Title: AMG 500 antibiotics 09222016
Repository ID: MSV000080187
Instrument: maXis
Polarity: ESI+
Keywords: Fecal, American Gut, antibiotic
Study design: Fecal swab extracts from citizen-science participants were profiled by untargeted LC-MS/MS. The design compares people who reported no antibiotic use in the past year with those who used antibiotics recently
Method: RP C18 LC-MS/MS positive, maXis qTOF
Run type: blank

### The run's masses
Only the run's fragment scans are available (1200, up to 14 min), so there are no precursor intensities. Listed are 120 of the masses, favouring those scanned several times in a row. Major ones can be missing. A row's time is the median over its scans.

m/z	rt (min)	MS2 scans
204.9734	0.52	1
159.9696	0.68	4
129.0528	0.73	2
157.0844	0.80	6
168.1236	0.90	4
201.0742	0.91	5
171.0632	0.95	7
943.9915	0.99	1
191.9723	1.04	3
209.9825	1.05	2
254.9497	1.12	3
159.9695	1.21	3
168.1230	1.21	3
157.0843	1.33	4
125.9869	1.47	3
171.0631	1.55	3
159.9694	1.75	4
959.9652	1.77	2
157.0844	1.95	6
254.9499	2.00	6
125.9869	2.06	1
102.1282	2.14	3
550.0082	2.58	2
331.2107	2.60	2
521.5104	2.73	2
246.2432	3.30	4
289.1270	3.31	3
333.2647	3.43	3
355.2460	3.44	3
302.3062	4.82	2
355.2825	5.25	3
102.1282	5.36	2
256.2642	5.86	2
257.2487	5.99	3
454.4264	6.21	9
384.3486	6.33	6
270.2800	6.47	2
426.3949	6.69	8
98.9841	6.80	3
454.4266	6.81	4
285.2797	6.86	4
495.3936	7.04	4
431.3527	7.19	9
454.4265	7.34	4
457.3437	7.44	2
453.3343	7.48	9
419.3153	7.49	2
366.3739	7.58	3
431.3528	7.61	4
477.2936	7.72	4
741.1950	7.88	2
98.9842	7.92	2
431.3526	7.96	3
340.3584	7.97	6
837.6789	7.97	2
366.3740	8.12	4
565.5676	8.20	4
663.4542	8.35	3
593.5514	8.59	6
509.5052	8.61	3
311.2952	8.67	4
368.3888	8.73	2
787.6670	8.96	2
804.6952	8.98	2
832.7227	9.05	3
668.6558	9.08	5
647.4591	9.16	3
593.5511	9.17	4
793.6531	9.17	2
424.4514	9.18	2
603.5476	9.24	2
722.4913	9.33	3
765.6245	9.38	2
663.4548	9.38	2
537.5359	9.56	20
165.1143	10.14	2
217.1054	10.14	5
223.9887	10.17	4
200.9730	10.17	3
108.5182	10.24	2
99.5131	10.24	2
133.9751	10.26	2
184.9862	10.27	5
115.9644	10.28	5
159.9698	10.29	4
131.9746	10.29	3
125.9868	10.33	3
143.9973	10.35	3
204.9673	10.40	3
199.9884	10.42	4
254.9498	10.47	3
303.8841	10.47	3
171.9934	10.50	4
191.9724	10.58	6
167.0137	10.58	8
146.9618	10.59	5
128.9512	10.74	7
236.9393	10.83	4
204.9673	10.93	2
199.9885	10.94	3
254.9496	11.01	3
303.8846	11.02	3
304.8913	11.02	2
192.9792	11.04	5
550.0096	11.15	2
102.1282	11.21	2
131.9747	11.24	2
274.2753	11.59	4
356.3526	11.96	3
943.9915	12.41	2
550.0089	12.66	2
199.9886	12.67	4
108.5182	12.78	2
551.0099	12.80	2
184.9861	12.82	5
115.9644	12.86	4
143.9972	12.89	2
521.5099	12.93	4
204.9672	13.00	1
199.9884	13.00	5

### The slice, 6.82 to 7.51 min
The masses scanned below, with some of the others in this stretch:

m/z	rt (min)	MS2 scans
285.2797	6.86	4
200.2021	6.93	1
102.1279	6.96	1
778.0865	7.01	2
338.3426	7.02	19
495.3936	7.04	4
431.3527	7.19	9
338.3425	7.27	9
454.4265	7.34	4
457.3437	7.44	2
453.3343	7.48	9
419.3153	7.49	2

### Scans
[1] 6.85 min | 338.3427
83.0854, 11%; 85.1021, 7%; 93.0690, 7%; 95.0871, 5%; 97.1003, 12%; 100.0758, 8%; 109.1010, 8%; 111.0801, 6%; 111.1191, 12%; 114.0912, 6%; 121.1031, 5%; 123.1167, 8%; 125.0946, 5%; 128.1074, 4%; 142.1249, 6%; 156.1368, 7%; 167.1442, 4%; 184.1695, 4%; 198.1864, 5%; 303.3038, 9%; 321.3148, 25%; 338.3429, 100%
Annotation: Ion C22H44NO+, likely [M+H]+ of C22H43NO; structure open.
Assigned peaks:
338.3429 C22H44NO+ precursor
321.3148 C22H41O+ (NH3 lost)
303.3038 C22H39+ (H2O + NH3 lost)
198.1864 C12H24NO+
184.1695 C11H22NO+
128.1074 C7H14NO+
123.1167 C9H15+
114.0912 C6H12NO+
111.0801 C7H11O+
109.1010 C8H13+
100.0758 C5H10NO+
97.1003 C7H13+
93.0690 C7H9+
85.1021 C6H13+
83.0854 C6H11+

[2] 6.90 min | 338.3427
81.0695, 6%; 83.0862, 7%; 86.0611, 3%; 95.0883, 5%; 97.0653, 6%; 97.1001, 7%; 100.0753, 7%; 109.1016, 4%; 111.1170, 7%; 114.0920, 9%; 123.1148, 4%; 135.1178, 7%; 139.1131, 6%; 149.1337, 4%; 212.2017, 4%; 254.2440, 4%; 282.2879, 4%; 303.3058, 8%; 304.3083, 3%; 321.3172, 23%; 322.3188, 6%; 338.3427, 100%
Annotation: Composition C22H44NO+; not identified further. Class: Fatty Acyls.
Assigned peaks:
338.3427 C22H44NO+ precursor
303.3058 C22H39+ (H2O + NH3 lost)
212.2017 C13H26NO+
135.1178 C10H15+
114.0920 C6H12NO+
111.1170 C8H15+
109.1016 C8H13+
100.0753 C5H10NO+
97.1001 C7H13+
97.0653 C6H9O+
83.0862 C6H11+
81.0695 C6H9+

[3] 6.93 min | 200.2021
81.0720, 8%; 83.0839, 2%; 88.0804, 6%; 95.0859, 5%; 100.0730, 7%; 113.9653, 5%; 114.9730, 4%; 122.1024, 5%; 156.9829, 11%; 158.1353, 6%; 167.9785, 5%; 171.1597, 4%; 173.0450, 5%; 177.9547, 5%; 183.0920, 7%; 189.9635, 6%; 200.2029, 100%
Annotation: Not annotated.

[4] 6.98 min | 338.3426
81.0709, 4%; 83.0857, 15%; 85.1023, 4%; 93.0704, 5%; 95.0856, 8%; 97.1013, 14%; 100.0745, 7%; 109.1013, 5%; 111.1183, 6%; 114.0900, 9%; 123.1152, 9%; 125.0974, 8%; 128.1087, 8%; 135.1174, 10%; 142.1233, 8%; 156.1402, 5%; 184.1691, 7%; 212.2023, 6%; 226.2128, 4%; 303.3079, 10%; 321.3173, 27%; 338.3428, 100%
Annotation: Composition C22H44NO+; not identified further. A better scan would help confirm this.

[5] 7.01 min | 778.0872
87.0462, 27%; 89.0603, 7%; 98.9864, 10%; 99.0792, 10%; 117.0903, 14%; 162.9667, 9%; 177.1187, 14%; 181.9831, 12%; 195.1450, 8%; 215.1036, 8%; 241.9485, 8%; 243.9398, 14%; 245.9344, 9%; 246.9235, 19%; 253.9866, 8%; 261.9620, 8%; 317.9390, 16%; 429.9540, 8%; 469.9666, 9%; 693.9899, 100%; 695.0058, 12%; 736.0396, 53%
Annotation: Losses from the precursor: C3H6 to 736.0396.

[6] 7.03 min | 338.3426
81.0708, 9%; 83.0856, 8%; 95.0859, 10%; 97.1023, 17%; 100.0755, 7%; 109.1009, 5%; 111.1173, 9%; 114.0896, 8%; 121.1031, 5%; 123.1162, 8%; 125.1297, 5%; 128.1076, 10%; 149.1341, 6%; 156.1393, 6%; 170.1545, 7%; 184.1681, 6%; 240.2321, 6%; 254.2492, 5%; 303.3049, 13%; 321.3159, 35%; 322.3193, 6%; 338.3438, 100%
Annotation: Tentatively the lipid FA 22:1 amide (C22H43NO, [M+H]+).
Assigned peaks:
338.3438 C22H44NO+ precursor
321.3159 C22H41O+ (NH3 lost)
303.3049 C22H39+ (H2O + NH3 lost)
254.2492 C16H32NO+ (C6H12 lost)
240.2321 C15H30NO+ (C7H14 lost)
170.1545 C10H20NO+
128.1076 C7H14NO+
123.1162 C9H15+
111.1173 C8H15+
109.1009 C8H13+
100.0755 C5H10NO+
95.0859 C7H11+
83.0856 C6H11+
81.0708 C6H9+

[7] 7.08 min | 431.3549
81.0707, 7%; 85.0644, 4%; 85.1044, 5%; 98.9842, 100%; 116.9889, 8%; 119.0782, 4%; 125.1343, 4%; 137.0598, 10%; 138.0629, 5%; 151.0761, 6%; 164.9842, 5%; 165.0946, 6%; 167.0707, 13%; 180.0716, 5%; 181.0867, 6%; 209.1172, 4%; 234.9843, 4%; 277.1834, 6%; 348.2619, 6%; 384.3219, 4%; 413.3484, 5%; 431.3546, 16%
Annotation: Tentative composition C28H47O3+. A better scan would help confirm this. Some main peaks are unassigned, so the spectrum may be mixed.

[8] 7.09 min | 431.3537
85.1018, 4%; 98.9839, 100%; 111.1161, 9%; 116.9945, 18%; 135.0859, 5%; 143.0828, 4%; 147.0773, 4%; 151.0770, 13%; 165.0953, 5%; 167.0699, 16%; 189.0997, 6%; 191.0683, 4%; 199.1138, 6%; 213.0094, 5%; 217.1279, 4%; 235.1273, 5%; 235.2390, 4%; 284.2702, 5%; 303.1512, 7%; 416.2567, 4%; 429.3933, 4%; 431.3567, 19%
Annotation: Tentative composition C28H47O3+. A better scan would help confirm this. Some main peaks are unassigned, so the spectrum may be mixed.

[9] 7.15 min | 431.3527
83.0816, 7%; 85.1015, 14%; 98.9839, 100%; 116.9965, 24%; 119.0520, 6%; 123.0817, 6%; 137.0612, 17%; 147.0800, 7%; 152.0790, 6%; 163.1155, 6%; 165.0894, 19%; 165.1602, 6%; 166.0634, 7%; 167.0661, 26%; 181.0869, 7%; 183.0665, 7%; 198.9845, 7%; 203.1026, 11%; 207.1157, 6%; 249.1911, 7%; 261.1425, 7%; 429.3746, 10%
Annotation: Tentative composition C28H47O3+. Some main peaks are unassigned, so the spectrum may be mixed.

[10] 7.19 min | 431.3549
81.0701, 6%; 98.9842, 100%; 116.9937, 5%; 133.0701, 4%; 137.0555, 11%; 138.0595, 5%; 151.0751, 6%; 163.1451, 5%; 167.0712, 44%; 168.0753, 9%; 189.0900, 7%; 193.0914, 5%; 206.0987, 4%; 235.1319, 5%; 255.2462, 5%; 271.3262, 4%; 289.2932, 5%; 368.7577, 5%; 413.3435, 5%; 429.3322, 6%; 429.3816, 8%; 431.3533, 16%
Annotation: Tentative composition C28H47O3+. A better scan would help confirm this. Some main peaks are unassigned, so the spectrum may be mixed.

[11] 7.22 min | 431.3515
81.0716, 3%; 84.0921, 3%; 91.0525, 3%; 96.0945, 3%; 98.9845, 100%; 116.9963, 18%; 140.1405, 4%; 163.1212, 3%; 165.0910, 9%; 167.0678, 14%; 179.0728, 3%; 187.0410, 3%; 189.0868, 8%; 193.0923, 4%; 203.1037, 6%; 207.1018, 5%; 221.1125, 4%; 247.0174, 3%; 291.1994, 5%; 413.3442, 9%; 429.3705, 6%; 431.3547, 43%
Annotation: Tentative composition C28H47O3+. A better scan would help confirm this. Some main peaks are unassigned, so the spectrum may be mixed.

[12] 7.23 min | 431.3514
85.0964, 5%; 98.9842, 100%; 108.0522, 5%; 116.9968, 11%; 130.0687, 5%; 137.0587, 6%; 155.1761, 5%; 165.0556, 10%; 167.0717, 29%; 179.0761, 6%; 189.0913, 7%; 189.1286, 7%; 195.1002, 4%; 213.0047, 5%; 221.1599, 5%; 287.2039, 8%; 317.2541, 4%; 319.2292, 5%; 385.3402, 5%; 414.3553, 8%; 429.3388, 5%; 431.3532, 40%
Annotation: Tentative composition C28H47O3+. Some main peaks are unassigned, so the spectrum may be mixed.

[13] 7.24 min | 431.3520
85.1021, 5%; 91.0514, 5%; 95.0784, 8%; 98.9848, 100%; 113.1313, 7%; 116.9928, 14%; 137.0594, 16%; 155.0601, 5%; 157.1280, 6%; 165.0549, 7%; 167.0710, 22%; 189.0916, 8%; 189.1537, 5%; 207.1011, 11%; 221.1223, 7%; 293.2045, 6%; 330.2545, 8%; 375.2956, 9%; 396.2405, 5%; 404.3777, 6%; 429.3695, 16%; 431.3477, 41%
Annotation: Tentative composition C28H47O3+. Some main peaks are unassigned, so the spectrum may be mixed.

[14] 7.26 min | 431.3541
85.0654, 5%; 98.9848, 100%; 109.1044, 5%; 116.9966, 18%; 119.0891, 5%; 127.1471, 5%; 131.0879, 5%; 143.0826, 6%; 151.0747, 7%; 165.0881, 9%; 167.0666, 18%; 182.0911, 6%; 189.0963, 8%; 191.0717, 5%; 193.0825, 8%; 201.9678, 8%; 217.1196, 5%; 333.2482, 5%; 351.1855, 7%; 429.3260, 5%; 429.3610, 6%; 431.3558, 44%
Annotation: Tentative composition C28H47O3+. A better scan would help confirm this. Some main peaks are unassigned, so the spectrum may be mixed.

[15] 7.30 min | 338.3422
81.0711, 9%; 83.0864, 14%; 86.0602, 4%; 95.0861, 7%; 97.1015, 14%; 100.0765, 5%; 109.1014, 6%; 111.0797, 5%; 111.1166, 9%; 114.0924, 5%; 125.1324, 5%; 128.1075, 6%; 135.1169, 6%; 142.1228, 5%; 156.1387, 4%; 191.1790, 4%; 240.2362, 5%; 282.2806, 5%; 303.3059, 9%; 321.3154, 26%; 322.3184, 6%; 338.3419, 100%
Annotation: Ion C22H44NO+, likely [M+H]+ of C22H43NO; structure open. Class: Fatty Acyls.
Assigned peaks:
338.3419 C22H44NO+ precursor
321.3154 C22H41O+ (NH3 lost)
303.3059 C22H39+ (H2O + NH3 lost)
282.2806 C18H36NO+ (C4H8 lost)
156.1387 C9H18NO+
142.1228 C8H16NO+
135.1169 C10H15+
128.1075 C7H14NO+
125.1324 C9H17+
111.1166 C8H15+
111.0797 C7H11O+
109.1014 C8H13+
100.0765 C5H10NO+
97.1015 C7H13+
95.0861 C7H11+
86.0602 C4H8NO+
83.0864 C6H11+

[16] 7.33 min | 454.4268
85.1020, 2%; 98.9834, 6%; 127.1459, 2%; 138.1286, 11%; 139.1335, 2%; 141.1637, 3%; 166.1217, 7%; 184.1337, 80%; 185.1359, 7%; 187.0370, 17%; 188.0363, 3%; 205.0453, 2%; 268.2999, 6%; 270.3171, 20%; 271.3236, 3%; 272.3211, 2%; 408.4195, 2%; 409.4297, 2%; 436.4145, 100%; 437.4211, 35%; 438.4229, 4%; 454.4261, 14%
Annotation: [M+H]+ of C28H55NO3; a weak lead is 10-(octadecylamino)-10-oxodecanoic acid, CCCCCCCCCCCCCCCCCCNC(=O)CCCCCCCCC(=O)O or something close to it. Class: Fatty Acyls.
Assigned peaks:
454.4261 C28H56NO3+ precursor
436.4145 C28H54NO2+ (H2O lost)
270.3171 C18H40N+
268.2999 C18H38N+
184.1337 C10H18NO2+
166.1217 C10H16NO+
138.1286 C9H16N+

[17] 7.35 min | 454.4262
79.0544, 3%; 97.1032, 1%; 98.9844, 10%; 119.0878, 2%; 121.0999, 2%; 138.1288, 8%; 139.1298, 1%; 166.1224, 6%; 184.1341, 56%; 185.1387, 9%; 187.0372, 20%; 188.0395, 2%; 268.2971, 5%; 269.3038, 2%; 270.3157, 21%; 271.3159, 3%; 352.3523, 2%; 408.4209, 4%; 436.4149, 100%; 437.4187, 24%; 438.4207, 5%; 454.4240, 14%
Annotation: Composition C28H56NO3+; not identified further. A better scan would help confirm this.
Assigned peaks:
454.4240 C28H56NO3+ precursor
436.4149 C28H54NO2+ (H2O lost)
270.3157 C18H40N+
184.1341 C10H18NO2+
166.1224 C10H16NO+

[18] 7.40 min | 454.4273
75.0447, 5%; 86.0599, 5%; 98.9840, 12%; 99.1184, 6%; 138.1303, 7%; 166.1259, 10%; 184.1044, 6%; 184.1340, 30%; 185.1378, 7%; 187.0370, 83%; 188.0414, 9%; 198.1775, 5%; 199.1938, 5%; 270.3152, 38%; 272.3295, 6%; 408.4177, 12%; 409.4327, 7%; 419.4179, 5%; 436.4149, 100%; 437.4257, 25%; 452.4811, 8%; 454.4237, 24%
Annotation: Tentative composition C28H56NO3+.
Assigned peaks:
454.4237 C28H56NO3+ precursor
436.4149 C28H54NO2+ (H2O lost)
408.4177 C27H54NO+ (CH2O2 lost)
270.3152 C18H40N+
184.1340 C10H18NO2+
86.0599 C4H8NO+
75.0447 C3H7O2+

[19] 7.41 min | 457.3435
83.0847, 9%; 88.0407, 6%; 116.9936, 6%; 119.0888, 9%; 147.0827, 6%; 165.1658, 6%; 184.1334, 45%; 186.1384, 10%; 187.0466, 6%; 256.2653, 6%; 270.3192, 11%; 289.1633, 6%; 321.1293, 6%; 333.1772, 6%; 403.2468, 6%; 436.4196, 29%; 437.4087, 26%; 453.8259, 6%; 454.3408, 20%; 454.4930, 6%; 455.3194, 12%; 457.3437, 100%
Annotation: Tentative composition C28H45N2O3+. A better scan would help confirm this.

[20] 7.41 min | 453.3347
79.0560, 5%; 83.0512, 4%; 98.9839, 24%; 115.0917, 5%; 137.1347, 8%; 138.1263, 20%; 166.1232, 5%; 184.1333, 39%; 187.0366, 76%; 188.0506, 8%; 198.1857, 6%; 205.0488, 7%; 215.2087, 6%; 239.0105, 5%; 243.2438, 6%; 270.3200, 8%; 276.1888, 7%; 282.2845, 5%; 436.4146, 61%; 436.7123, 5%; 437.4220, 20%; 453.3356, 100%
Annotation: Tentative composition C30H45O3+. A better scan would help confirm this. Some main peaks are unassigned, so the spectrum may be mixed.

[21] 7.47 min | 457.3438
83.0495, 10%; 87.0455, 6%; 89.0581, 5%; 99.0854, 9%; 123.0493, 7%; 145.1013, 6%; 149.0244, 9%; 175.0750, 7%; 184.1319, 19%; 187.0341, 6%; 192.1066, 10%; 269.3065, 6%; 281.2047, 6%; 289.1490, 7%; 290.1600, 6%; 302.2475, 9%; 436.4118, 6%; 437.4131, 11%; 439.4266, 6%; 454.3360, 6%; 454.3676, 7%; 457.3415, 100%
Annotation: Tentative composition C28H45N2O3+. A better scan would help confirm this.

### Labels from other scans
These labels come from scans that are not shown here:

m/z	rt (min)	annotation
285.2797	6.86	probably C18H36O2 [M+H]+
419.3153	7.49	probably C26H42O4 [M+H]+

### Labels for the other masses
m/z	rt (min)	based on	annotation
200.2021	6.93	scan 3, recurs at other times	no label (perhaps background, or a peak's tail)
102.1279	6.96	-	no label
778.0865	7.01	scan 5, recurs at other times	no label (perhaps background, or a peak's tail)
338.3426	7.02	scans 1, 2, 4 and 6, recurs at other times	tentatively FA 22:1 amide, C22H43NO [M+H]+, usually a lab contaminant (perhaps background, or a peak's tail)
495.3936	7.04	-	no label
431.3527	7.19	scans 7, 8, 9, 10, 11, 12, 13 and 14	tentatively C28H47O3+ (the spectrum may be mixed)
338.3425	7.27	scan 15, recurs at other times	probably C22H43NO [M+H]+ (perhaps background, or a peak's tail)
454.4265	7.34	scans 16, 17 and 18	tentatively 10-(octadecylamino)-10-oxodecanoic acid or an isomer, C28H55NO3 [M+H]+, usually a lab contaminant
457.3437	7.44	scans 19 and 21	tentatively C28H45N2O3+
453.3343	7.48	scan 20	tentatively C30H45O3+ (the spectrum may be mixed)